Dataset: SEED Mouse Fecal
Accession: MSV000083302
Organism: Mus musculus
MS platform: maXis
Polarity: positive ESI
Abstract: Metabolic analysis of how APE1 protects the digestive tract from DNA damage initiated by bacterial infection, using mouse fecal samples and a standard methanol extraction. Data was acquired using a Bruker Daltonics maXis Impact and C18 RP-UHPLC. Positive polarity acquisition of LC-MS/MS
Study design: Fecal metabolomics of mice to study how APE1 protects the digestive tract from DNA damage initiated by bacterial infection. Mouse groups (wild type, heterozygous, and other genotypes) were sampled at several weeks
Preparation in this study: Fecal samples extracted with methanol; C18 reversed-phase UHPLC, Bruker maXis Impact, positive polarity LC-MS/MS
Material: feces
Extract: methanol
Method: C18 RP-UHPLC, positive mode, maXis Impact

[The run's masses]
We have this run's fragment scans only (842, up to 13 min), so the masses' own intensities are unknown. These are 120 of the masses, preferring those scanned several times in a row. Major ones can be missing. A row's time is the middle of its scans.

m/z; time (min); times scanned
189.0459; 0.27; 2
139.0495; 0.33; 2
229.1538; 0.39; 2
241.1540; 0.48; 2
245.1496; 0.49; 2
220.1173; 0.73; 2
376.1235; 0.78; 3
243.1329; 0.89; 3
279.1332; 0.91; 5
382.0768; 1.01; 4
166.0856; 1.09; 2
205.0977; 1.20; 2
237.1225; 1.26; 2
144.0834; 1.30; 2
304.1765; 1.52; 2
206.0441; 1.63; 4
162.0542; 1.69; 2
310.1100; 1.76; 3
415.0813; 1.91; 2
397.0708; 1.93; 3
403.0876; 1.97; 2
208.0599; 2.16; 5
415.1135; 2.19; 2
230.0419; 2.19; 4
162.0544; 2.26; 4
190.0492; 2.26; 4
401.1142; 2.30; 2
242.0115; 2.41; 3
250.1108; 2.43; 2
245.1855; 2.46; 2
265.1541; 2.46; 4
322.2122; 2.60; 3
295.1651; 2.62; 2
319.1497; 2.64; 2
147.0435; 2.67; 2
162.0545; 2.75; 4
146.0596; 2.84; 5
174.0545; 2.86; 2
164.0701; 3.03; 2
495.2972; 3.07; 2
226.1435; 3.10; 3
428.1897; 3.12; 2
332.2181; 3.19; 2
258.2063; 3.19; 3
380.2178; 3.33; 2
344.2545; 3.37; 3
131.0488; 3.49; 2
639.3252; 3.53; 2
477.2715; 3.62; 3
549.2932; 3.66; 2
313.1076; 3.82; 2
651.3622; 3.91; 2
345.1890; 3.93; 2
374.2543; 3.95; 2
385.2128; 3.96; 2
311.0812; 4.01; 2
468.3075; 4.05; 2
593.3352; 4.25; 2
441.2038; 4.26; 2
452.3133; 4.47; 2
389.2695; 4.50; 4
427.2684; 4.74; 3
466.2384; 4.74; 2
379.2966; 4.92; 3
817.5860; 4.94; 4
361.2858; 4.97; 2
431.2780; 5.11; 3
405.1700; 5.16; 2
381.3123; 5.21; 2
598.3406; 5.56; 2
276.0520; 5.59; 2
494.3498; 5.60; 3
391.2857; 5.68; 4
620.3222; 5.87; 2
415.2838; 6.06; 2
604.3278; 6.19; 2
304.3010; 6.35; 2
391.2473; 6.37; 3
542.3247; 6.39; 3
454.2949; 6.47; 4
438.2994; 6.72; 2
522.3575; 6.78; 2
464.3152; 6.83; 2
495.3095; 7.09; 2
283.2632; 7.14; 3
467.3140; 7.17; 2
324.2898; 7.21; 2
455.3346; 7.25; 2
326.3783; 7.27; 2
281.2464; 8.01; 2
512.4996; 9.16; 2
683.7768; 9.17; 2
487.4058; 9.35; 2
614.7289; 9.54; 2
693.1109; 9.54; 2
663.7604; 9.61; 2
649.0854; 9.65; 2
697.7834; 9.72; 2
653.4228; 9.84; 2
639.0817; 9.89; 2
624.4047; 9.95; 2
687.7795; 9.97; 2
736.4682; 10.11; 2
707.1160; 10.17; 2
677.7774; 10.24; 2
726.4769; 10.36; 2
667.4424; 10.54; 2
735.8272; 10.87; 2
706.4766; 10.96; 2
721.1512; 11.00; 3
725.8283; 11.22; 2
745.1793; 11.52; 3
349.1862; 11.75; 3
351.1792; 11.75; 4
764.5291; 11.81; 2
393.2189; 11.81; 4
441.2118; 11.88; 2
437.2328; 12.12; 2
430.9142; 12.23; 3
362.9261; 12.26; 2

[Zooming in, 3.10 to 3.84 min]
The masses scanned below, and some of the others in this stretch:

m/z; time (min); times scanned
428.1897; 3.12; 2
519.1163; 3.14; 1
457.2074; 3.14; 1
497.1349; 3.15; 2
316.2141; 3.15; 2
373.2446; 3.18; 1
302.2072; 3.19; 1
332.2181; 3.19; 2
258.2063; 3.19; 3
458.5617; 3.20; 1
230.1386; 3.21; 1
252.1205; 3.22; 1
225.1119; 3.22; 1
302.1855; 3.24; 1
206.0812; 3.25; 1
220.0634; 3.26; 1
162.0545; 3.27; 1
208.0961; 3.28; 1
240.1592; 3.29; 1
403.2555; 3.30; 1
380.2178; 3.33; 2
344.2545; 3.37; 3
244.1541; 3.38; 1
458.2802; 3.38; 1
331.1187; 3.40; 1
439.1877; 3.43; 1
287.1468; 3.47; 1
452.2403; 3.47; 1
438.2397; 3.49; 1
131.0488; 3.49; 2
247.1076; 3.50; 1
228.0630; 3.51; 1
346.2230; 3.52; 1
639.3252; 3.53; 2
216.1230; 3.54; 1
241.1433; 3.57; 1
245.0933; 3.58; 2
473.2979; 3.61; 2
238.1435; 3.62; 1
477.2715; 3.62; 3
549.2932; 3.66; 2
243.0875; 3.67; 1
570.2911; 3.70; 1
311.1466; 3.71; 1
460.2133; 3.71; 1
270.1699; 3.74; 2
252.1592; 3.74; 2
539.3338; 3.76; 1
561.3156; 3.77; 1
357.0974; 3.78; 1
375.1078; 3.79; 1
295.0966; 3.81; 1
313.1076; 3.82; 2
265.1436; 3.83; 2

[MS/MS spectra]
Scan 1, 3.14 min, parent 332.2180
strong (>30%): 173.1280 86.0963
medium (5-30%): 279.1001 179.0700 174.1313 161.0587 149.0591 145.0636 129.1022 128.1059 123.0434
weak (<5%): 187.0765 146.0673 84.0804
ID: [M+H]+ of C15H29N3O5; a weak lead is Ser-Ile-Ile, CCC(C)C(NC(=O)C(NC(=O)C(N)CO)C(C)CC)C(=O)O or something close to it. Confidence 0.51.
Possible structures for C15H29N3O5 [M+H]+ (probability): 0.08 Ser-Ile-Ile, CCC(C)C(NC(=O)C(NC(=O)C(N)CO)C(C)CC)C(=O)O; 0.04 Ser-Leu-Leu, CC(C)CC(NC(=O)C(CC(C)C)NC(=O)C(N)CO)C(=O)O; 0.03 Ser-Ile-Leu, CCC(C)C(NC(=O)C(N)CO)C(=O)NC(CC(C)C)C(=O)O; 0.85 not listed
Annotated peaks: 84.0804 C5H10N+; 86.0963 C5H12N+; 123.0434 C7H7O2+; 128.1059 C7H14NO+; 129.1022 C6H13N2O+; 149.0591 C9H9O2+; 161.0587 C10H9O2+; 173.1280 C8H17N2O2+; 179.0700 C10H11O3+

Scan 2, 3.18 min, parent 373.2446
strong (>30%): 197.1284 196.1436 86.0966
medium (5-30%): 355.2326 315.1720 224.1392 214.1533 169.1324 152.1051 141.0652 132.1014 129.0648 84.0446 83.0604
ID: C17H33N4O5+; most likely C17H32N4O5 as [M+H]+. No structure assigned. Confidence 0.97.
Possible structures for C17H32N4O5 [M+H]+ (probability): 0.13 Gln-Ile-Leu, CCC(C)C(NC(=O)C(N)CCC(N)=O)C(=O)NC(CC(C)C)C(=O)O; 0.12 Gln-Leu-Leu, CC(C)CC(NC(=O)C(CC(C)C)NC(=O)C(N)CCC(N)=O)C(=O)O; 0.08 Gln-Leu-Ile, CCC(C)C(NC(=O)C(CC(C)C)NC(=O)C(N)CCC(N)=O)C(=O)O; 0.06 Gln-Ile-Ile, CCC(C)C(NC(=O)C(NC(=O)C(N)CCC(N)=O)C(C)CC)C(=O)O; 0.61 not listed
Annotated peaks: 83.0604 C4H7N2+; 84.0446 C4H6NO+; 86.0966 C5H12N+; 129.0648 C5H9N2O2+; 132.1014 C6H14NO2+; 141.0652 C6H9N2O2+; 169.1324 C9H17N2O+; 196.1436 C10H18N3O+; 197.1284 C10H17N2O2+; 214.1533 C10H20N3O2+; 224.1392 C11H18N3O2+; 355.2326 C17H31N4O4+

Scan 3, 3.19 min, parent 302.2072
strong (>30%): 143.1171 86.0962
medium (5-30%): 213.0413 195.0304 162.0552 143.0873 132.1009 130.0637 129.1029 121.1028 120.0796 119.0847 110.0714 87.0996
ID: Best ion formula, uncertain: C14H28N3O4+. Confidence 0.56.
Possible structures for C14H27N3O4 [M+H]+ (probability): 0.23 Gly-Ile-Ile, CCC(C)C(NC(=O)C(NC(=O)CN)C(C)CC)C(=O)O; 0.07 Gly-Leu-Ile, CCC(C)C(NC(=O)C(CC(C)C)NC(=O)CN)C(=O)O; 0.06 Gly-Ile-Leu, CCC(C)C(NC(=O)CN)C(=O)NC(CC(C)C)C(=O)O; 0.03 Ile-Gly-Ile, CCC(C)C(N)C(=O)NCC(=O)NC(C(=O)O)C(C)CC; 0.61 not listed
Annotated peaks: 86.0962 C5H12N+; 110.0714 C5H8N3+; 119.0847 C9H11+; 120.0796 C8H10N+; 129.1029 C6H13N2O+; 130.0637 C9H8N+; 132.1009 C6H14NO2+; 143.1171 C7H15N2O+; 162.0552 C9H8NO2+

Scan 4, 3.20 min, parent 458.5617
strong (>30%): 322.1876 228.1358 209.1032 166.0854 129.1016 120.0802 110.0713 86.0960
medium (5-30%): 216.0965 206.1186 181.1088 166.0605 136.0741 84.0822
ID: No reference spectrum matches. No confident formula. By mass alone: 86.0960 C5H12N+. Often a marker: 86.0960 (leucine or isoleucine immonium); isomers are possible.

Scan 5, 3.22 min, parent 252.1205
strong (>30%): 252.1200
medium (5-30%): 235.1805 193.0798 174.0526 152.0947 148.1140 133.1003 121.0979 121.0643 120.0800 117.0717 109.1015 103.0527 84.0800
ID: Ion formula C11H19NNaO4+; adduct and structure open. This ion alone may not settle the call. Confidence 0.95.
Annotated peaks: 84.0800 C5H10N+; 109.1015 C8H13+; 120.0800 C8H10N+; 121.0643 C8H9O+; 133.1003 C10H13+; 252.1200 C11H19NNaO4+ (precursor)

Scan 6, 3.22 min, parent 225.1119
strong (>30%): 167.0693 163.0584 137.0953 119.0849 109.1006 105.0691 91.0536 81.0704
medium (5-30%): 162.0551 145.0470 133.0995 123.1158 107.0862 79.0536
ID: Best ion formula, uncertain: C12H17O4+. Confidence 0.87.
Possible structures for C12H16O4 [M+H]+ (probability): 0.10 C=C1CCC(OC(C)=O)C2(C)C(=O)OCC12; 0.09 CC(=O)OC1CC=C(C)C2(C)C(=O)OCC12; 0.05 CC(=O)OC1C2(C)CC3C(=O)OC1(C)C3C2; 0.76 not listed
Annotated peaks: 79.0536 C6H7+; 81.0704 C6H9+; 91.0536 C7H7+; 105.0691 C8H9+; 107.0862 C8H11+; 109.1006 C8H13+; 119.0849 C9H11+; 123.1158 C9H15+; 137.0953 C9H13O+; 167.0693 C9H11O3+

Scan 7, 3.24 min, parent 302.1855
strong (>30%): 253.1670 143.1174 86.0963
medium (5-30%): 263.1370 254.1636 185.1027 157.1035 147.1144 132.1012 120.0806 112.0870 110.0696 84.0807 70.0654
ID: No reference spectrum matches. No confident formula. By mass alone: 120.0806 C8H10N+, 86.0963 C5H12N+, 84.0807 C5H10N+, 70.0654 C4H8N+. Often a marker: 120.0806 (phenylalanine immonium), 86.0963 (leucine or isoleucine immonium); isomers are possible.

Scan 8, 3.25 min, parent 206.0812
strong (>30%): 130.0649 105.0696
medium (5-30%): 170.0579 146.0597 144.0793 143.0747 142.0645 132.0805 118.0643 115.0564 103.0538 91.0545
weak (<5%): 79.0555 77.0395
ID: Tentatively Indolelactic acid, O=C(O)C(O)Cc1c[nH]c2ccccc12 (C11H11NO3, [M+H]+). Confidence 0.69. Class: Indoles and derivatives.
Possible structures for C11H11NO3 [M+H]+ (probability): 0.69 Indolelactic acid, O=C(O)C(O)Cc1c[nH]c2ccccc12; 0.31 not listed
Annotated peaks: 77.0395 C6H5+; 79.0555 C6H7+; 91.0545 C7H7+; 103.0538 C8H7+; 105.0696 C8H9+; 118.0643 C8H8N+; 130.0649 C9H8N+; 132.0805 C9H10N+; 142.0645 C10H8N+; 144.0793 C10H10N+; 146.0597 C9H8NO+

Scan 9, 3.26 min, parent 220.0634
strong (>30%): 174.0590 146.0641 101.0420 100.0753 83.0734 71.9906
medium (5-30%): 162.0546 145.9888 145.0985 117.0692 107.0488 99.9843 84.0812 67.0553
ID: C8H14NO4S+; most likely C8H13NO4S as [M+H]+. No structure assigned. Confidence 0.79.
Annotated peaks: 67.0553 C5H7+; 71.9906 C2H2NS+; 84.0812 C5H10N+; 99.9843 C3H2NOS+; 100.0753 C5H10NO+; 101.0420 C5H9S+; 107.0488 C7H7O+; 146.0641 C6H12NOS+; 174.0590 C7H12NO2S+

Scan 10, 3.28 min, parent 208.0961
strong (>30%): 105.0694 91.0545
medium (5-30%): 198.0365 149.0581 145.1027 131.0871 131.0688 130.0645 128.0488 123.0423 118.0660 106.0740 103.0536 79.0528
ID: Best ion formula, uncertain: C11H14NO3+. The call may need more than this one scan. Confidence 0.57.
Possible structures for C11H13NO3 [M+H]+ (probability): 0.16 3-acetamido-3-phenylpropanoic acid, CC(=O)NC(CC(=O)O)c1ccccc1; 0.84 not listed
Annotated peaks: 79.0528 C6H7+; 91.0545 C7H7+; 103.0536 C8H7+; 105.0694 C8H9+; 118.0660 C8H8N+; 128.0488 C9H6N+; 130.0645 C9H8N+

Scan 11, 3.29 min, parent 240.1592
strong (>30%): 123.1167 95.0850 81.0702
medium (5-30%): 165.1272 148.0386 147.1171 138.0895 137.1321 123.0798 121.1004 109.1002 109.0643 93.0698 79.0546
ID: Ion formula C13H22NO3+; adduct and structure open. Confidence 0.99.
Annotated peaks: 79.0546 C6H7+; 81.0702 C6H9+; 93.0698 C7H9+; 95.0850 C7H11+; 109.0643 C7H9O+; 109.1002 C8H13+; 121.1004 C9H13+; 123.0798 C8H11O+; 123.1167 C9H15+; 137.1321 C10H17+; 147.1171 C11H15+; 165.1272 C11H17O+

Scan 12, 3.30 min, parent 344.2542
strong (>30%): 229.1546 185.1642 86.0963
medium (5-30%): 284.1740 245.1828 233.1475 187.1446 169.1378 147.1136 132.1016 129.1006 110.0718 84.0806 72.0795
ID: C17H34N3O4+; most likely C17H33N3O4 as [M+H]+. No structure assigned. A better scan would help confirm this. Confidence 0.92.
Possible structures for C17H33N3O4 [M+H]+ (probability): 0.05 Val-Ile-Leu, CCC(C)C(NC(=O)C(N)C(C)C)C(=O)NC(CC(C)C)C(=O)O; 0.04 Leu-Val-Leu, CC(C)CC(N)C(=O)NC(C(=O)NC(CC(C)C)C(=O)O)C(C)C; 0.03 Leu-Val-Ile, CCC(C)C(NC(=O)C(NC(=O)C(N)CC(C)C)C(C)C)C(=O)O; 0.88 not listed
Annotated peaks: 72.0795 C4H10N+; 84.0806 C5H10N+; 86.0963 C5H12N+; 110.0718 C5H8N3+; 132.1016 C6H14NO2+; 147.1136 C6H15N2O2+; 185.1642 C10H21N2O+; 187.1446 C9H19N2O2+; 229.1546 C11H21N2O3+; 233.1475 C10H21N2O4+

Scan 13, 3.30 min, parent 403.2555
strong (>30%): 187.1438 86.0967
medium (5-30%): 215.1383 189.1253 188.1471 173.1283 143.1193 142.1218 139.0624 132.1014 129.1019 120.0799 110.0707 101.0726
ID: Best ion formula, uncertain: C18H35N4O6+. Confidence 0.59.
Annotated peaks: 86.0967 C5H12N+; 110.0707 C5H8N3+; 120.0799 C8H10N+; 129.1019 C6H13N2O+; 132.1014 C6H14NO2+; 142.1218 C8H16NO+; 173.1283 C8H17N2O2+; 187.1438 C9H19N2O2+; 215.1383 C10H19N2O3+

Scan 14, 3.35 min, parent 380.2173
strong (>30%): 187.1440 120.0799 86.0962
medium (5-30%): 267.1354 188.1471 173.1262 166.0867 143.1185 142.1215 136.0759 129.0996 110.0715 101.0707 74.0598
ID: [M+H]+ of C19H29N3O5; a weak lead is Thr-Ile-Phe, CCC(C)C(NC(=O)C(N)C(C)O)C(=O)NC(Cc1ccccc1)C(=O)O or something close to it. Confidence 0.52. Class: Polypeptides.
Possible structures for C19H29N3O5 [M+H]+ (probability): 0.08 Thr-Ile-Phe, CCC(C)C(NC(=O)C(N)C(C)O)C(=O)NC(Cc1ccccc1)C(=O)O; 0.05 Ile-Thr-Phe, CCC(C)C(N)C(=O)NC(C(=O)NC(Cc1ccccc1)C(=O)O)C(C)O; 0.04 Leu-Thr-Phe, CC(C)CC(N)C(=O)NC(C(=O)NC(Cc1ccccc1)C(=O)O)C(C)O; 0.04 Thr-Leu-Phe, CC(C)CC(NC(=O)C(N)C(C)O)C(=O)NC(Cc1ccccc1)C(=O)O; 0.79 not listed
Annotated peaks: 74.0598 C3H8NO+; 86.0962 C5H12N+; 101.0707 C4H9N2O+; 110.0715 C5H8N3+; 120.0799 C8H10N+; 136.0759 C8H10NO+; 142.1215 C8H16NO+; 143.1185 C7H15N2O+; 166.0867 C9H12NO2+; 187.1440 C9H19N2O2+

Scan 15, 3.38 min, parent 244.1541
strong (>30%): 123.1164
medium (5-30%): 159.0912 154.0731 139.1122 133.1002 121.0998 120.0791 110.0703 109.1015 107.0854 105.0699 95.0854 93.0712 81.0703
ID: Ion formula C12H22NO4+; adduct and structure open. Confidence 0.92.
Annotated peaks: 81.0703 C6H9+; 95.0854 C7H11+; 105.0699 C8H9+; 107.0854 C8H11+; 109.1015 C8H13+; 121.0998 C9H13+; 123.1164 C9H15+; 133.1002 C10H13+; 139.1122 C9H15O+

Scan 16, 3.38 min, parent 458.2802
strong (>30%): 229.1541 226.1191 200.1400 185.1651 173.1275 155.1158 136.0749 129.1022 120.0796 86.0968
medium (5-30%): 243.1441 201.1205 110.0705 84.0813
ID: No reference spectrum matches. No confident formula. By mass alone: 86.0968 C5H12N+, 84.0813 C5H10N+. Often a marker: 86.0968 (leucine or isoleucine immonium), 84.0813 (lysine or pipecolate immonium); isomers are possible.

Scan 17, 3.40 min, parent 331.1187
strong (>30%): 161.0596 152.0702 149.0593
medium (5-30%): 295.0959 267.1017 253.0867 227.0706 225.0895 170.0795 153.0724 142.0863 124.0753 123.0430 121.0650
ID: Best ion formula, uncertain: C18H19O6+. A better scan would help confirm this. Confidence 0.77.
Annotated peaks: 121.0650 C8H9O+; 123.0430 C7H7O2+; 149.0593 C9H9O2+; 161.0596 C10H9O2+; 225.0895 C15H13O2+; 227.0706 C14H11O3+; 253.0867 C16H13O3+; 267.1017 C17H15O3+; 295.0959 C18H15O4+

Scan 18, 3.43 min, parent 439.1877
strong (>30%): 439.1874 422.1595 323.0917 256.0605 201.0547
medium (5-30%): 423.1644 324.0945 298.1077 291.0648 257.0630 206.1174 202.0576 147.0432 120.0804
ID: C24H27N2O6+; most likely C24H26N2O6 as [M+H]+. No structure assigned. Confidence 0.84.
Annotated peaks: 120.0804 C8H10N+; 147.0432 C9H7O2+; 201.0547 C12H9O3+; 206.1174 C12H16NO2+; 256.0605 C14H10NO4+; 291.0648 C18H11O4+; 298.1077 C17H16NO4+; 323.0917 C19H15O5+; 422.1595 C24H24NO6+; 439.1874 C24H27N2O6+ (precursor)

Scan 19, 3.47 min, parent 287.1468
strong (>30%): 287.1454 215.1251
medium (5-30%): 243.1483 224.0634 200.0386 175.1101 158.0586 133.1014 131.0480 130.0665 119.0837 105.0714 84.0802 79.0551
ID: Best ion formula, uncertain: C12H24NaO6+. A better scan would help confirm this. Confidence 0.88.
Annotated peaks: 79.0551 C6H7+; 133.1014 C10H13+; 215.1251 C9H20NaO4+; 287.1454 C12H24NaO6+ (precursor)

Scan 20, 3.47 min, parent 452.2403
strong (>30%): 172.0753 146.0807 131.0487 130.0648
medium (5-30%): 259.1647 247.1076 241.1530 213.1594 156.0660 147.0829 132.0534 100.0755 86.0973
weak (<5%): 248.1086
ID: C22H34N3O7+; most likely C22H33N3O7 as [M+H]+. No structure assigned. A better scan would help confirm this. Confidence 0.84.
Annotated peaks: 86.0973 C5H12N+; 100.0755 C5H10NO+; 130.0648 C9H8N+; 131.0487 C9H7O+; 146.0807 C6H12NO3+; 156.0660 C7H10NO3+; 172.0753 C11H10NO+; 213.1594 C11H21N2O2+; 241.1530 C12H21N2O3+; 247.1076 C13H15N2O3+; 259.1647 C12H23N2O4+

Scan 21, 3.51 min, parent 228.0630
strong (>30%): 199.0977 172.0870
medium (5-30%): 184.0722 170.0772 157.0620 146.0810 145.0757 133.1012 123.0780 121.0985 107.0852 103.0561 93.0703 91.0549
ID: Best ion formula, uncertain: C11H11NNaO3+. This ion alone may not settle the call. Some main peaks are unassigned, so the spectrum may be mixed.

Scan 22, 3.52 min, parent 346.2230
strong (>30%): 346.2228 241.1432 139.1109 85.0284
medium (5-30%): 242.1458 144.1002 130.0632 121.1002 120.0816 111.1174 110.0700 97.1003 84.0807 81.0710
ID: [M+H]+ of CAR 10:1;O2, C17H31NO6 (rule-based lipid annotation). The places of the oxygens and of any double bond are not determined.
Annotated peaks: 81.0710 C6H9+; 84.0807 C5H10N+; 85.0284 C4H5O2+; 97.1003 C7H13+; 111.1174 C8H15+; 120.0816 C8H10N+; 121.1002 C9H13+; 139.1109 C9H15O+; 241.1432 C13H21O4+; 346.2228 C17H32NO6+ (precursor)

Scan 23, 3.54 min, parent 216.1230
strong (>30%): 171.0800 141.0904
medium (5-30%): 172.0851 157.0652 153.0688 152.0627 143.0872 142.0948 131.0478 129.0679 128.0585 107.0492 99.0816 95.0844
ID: Best ion formula, uncertain: C10H18NO4+. Confidence 0.76.
Annotated peaks: 95.0844 C7H11+; 99.0816 C6H11O+; 107.0492 C7H7O+; 131.0478 C9H7O+; 141.0904 C8H13O2+

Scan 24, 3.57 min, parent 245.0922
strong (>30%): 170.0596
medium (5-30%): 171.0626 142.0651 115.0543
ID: C13H13N2O3+; most likely C13H12N2O3 as [M+H]+. No structure assigned. Confidence 1.00. Class: Carboxylic acids and derivatives.
Annotated peaks: 115.0543 C9H7+; 142.0651 C10H8N+; 170.0596 C11H8NO+

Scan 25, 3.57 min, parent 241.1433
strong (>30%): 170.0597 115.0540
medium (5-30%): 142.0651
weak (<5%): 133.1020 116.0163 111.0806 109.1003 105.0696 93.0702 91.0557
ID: Best ion formula, uncertain: C13H21O4+. The call may need more than this one scan. Some main peaks are unassigned, so the spectrum may be mixed.

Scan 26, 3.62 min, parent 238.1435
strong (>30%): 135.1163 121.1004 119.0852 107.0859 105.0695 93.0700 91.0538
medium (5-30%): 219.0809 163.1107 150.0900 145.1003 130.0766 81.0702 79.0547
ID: Ion formula C13H20NO3+; adduct and structure open. Confidence 0.99.
Annotated peaks: 79.0547 C6H7+; 81.0702 C6H9+; 91.0538 C7H7+; 93.0700 C7H9+; 105.0695 C8H9+; 107.0859 C8H11+; 119.0852 C9H11+; 121.1004 C9H13+; 135.1163 C10H15+; 145.1003 C11H13+; 150.0900 C9H12NO+; 163.1107 C11H15O+

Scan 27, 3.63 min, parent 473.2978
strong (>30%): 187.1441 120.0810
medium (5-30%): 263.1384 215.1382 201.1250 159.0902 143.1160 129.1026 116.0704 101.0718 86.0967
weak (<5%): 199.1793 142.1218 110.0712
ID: C22H41N4O7+; most likely C22H40N4O7 as [M+H]+. No structure assigned. A better scan would help confirm this. Confidence 0.87.
Annotated peaks: 86.0967 C5H12N+; 101.0718 C4H9N2O+; 110.0712 C5H8N3+; 116.0704 C5H10NO2+; 120.0810 C8H10N+; 129.1026 C6H13N2O+; 142.1218 C8H16NO+; 159.0902 C10H11N2+; 187.1441 C9H19N2O2+; 199.1793 C11H23N2O+; 215.1382 C10H19N2O3+

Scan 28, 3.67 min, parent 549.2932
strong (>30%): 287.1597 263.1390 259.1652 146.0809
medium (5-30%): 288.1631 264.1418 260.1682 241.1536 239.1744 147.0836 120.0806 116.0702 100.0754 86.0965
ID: Best ion formula, uncertain: C27H41N4O8+. Confidence 0.63.
Annotated peaks: 86.0965 C5H12N+; 100.0754 C5H10NO+; 116.0702 C5H10NO2+; 120.0806 C8H10N+; 146.0809 C6H12NO3+; 239.1744 C13H23N2O2+; 241.1536 C12H21N2O3+; 259.1652 C12H23N2O4+; 263.1390 C14H19N2O3+; 287.1597 C13H23N2O5+

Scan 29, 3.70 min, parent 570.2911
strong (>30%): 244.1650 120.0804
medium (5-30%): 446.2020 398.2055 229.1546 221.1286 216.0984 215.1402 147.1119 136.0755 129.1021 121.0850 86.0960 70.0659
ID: Best ion formula, uncertain: C29H40N5O7+. The call may need more than this one scan. Confidence 0.62.
Annotated peaks: 70.0659 C4H8N+; 86.0960 C5H12N+; 120.0804 C8H10N+; 129.1021 C6H13N2O+; 136.0755 C8H10NO+; 147.1119 C6H15N2O2+; 215.1402 C10H19N2O3+; 216.0984 C8H14N3O4+; 221.1286 C12H17N2O2+; 229.1546 C11H21N2O3+; 244.1650 C11H22N3O3+; 446.2020 C21H28N5O6+

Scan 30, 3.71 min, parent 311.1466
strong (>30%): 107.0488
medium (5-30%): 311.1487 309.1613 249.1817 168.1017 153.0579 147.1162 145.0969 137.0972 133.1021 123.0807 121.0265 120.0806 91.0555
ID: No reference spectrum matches. No confident formula. By mass alone: 137.0972 C9H13O+, 133.1021 C10H13+, 120.0806 C8H10N+. Often a marker: 120.0806 (phenylalanine immonium); isomers are possible.

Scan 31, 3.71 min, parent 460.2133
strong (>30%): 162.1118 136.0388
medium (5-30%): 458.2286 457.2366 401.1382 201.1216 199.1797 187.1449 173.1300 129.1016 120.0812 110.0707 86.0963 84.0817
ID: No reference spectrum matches. No confident formula. Precursor loses C3H9N to 401.1382. By mass alone: 120.0812 C8H10N+, 86.0963 C5H12N+, 84.0817 C5H10N+. Often a marker: 120.0812 (phenylalanine immonium), 86.0963 (leucine or isoleucine immonium), 84.0817 (lysine or pipecolate immonium); isomers are possible.

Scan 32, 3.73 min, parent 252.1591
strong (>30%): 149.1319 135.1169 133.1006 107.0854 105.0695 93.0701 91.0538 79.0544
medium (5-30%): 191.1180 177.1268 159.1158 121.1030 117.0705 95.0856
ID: Ion formula C14H22NO3+; adduct and structure open. Confidence 0.99.
Annotated peaks: 79.0544 C6H7+; 91.0538 C7H7+; 93.0701 C7H9+; 95.0856 C7H11+; 105.0695 C8H9+; 107.0854 C8H11+; 117.0705 C9H9+; 133.1006 C10H13+; 135.1169 C10H15+; 149.1319 C11H17+; 159.1158 C12H15+; 177.1268 C12H17O+

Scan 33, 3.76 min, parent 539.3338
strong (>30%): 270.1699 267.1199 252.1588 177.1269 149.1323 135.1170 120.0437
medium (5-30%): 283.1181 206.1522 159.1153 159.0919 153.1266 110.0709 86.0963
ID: Ion formula C28H47N2O8+; adduct and structure open. A better scan would help confirm this. Confidence 0.95.
Annotated peaks: 86.0963 C5H12N+; 120.0437 C7H6NO+; 135.1170 C10H15+; 149.1323 C11H17+; 153.1266 C10H17O+; 159.0919 C10H11N2+; 159.1153 C12H15+; 177.1269 C12H17O+; 206.1522 C13H20NO+; 252.1588 C14H22NO3+; 267.1199 C9H19N2O7+; 270.1699 C14H24NO4+; 283.1181 C14H19O6+

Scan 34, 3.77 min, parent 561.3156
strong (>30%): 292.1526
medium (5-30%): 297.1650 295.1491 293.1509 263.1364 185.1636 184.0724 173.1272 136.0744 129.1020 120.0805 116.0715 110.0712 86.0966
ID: C28H46N2NaO8+; most likely C14H23NO4 as [2M+Na]+. No structure assigned. This ion alone may not settle the call. Confidence 0.89.
Annotated peaks: 86.0966 C5H12N+; 116.0715 C5H10NO2+; 120.0805 C8H10N+; 129.1020 C6H13N2O+; 173.1272 C8H17N2O2+; 185.1636 C10H21N2O+; 263.1364 C12H20N2NaO3+

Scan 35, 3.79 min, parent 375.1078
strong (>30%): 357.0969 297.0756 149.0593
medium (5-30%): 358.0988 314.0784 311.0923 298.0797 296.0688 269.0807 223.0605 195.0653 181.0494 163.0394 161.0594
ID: C19H19O8+; most likely C19H18O8 as [M+H]+. No structure assigned. Confidence 0.89.
Annotated peaks: 149.0593 C9H9O2+; 161.0594 C10H9O2+; 163.0394 C9H7O3+; 181.0494 C9H9O4+; 195.0653 C10H11O4+; 223.0605 C11H11O5+; 269.0807 C16H13O4+; 297.0756 C17H13O5+; 311.0923 C18H15O5+; 357.0969 C19H17O7+

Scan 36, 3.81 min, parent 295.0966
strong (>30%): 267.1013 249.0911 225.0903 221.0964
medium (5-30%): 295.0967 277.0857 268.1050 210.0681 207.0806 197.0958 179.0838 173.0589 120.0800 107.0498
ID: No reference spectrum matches. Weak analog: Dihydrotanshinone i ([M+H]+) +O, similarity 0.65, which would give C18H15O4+. Formula candidates: C18H15O4+, score 0.79; C10H19N2O6S+, score 0.21. Under C18H15O4+: assigned ions: 277.0857 C18H13O3+, 267.1013 C17H15O3+, 249.0911 C17H13O2+, 225.0903 C15H13O2+, 221.0964 C16H13O+, 207.0806 C15H11O+, 197.0958 C14H13O+, 179.0838 C14H11+, 173.0589 C11H9O2+, 107.0498 C7H7O+. Precursor loses H2O to 277.0857, CO to 267.1013, CH2O2 to 249.0911, C2H2O3 to 221.0964.

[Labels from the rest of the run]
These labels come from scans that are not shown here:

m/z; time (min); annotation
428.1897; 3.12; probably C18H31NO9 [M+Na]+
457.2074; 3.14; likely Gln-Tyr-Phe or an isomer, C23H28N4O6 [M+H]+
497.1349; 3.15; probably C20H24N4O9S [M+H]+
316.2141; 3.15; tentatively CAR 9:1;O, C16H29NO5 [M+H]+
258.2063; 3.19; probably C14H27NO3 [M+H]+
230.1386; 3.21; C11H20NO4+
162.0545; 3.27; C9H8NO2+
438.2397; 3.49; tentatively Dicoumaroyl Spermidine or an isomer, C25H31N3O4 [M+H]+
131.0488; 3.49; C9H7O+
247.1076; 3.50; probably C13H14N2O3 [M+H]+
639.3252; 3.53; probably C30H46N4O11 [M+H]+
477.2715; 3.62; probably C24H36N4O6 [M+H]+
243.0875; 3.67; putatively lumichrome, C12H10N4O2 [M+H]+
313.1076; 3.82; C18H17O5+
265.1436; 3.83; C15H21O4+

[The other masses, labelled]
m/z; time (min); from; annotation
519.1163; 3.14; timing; probably [M+Na]+ of the molecule that gives 497.1349 (C20H24N4O9S)
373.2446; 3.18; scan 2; probably C17H32N4O5 [M+H]+
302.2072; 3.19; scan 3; tentatively C14H28N3O4+
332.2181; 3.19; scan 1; tentatively Ser-Ile-Ile or an isomer, C15H29N3O5 [M+H]+
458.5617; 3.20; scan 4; unassigned
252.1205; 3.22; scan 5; probably C11H19NNaO4+
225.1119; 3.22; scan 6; tentatively C12H17O4+
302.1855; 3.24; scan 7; unassigned
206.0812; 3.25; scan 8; tentatively Indolelactic acid, C11H11NO3 [M+H]+
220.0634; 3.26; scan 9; probably C8H13NO4S [M+H]+
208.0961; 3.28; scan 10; tentatively C11H14NO3+
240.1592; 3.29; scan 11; C13H22NO3+
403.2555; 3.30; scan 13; tentatively C18H35N4O6+
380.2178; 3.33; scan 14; tentatively Thr-Ile-Phe or an isomer, C19H29N3O5 [M+H]+
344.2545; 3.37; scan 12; probably C17H33N3O4 [M+H]+
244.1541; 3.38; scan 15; C12H22NO4+
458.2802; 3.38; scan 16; unassigned
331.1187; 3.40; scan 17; tentatively C18H19O6+
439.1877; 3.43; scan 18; probably C24H26N2O6 [M+H]+
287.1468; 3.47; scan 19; tentatively C12H24NaO6+
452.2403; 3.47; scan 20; probably C22H33N3O7 [M+H]+
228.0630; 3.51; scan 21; tentatively C11H11NNaO3+ (the spectrum may be mixed)
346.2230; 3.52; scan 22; CAR 10:1;O2, C17H31NO6 [M+H]+
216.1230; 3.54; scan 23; tentatively C10H18NO4+
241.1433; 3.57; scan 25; tentatively C13H21O4+ (the spectrum may be mixed)
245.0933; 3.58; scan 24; probably C13H12N2O3 [M+H]+
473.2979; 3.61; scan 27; probably C22H40N4O7 [M+H]+
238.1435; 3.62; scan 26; C13H20NO3+
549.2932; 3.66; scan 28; tentatively C27H41N4O8+
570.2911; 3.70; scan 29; tentatively C29H40N5O7+
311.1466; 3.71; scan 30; unassigned
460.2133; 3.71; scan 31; unassigned
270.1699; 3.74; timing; probably [M+H]+ of the molecule that gives 561.3156 (C14H23NO4)
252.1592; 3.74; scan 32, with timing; probably [M+H-H2O]+ of the molecule that gives 561.3156 (C14H23NO4)
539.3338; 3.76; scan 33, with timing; probably [2M+H]+ of the molecule that gives 561.3156 (C14H23NO4)
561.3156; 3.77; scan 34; probably C14H23NO4 [2M+Na]+
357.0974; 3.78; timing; probably [M+H-H2O]+ of the molecule that gives 375.1078 (C19H18O8)
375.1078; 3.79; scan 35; probably C19H18O8 [M+H]+
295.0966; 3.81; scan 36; unassigned

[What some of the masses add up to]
- At 3.15 min, 2 masses probably come from one molecule, C20H24N4O9S: 497.1349 [M+H]+ and 519.1163 [M+Na]+.
- At 3.77 min, 4 masses probably come from one molecule, C14H23NO4: 561.3156 [2M+Na]+, 270.1699 [M+H]+, 252.1592 [M+H-H2O]+ and 539.3338 [2M+H]+.
- At 3.79 min, 2 masses probably come from one molecule, C19H18O8: 375.1078 [M+H]+ and 357.0974 [M+H-H2O]+.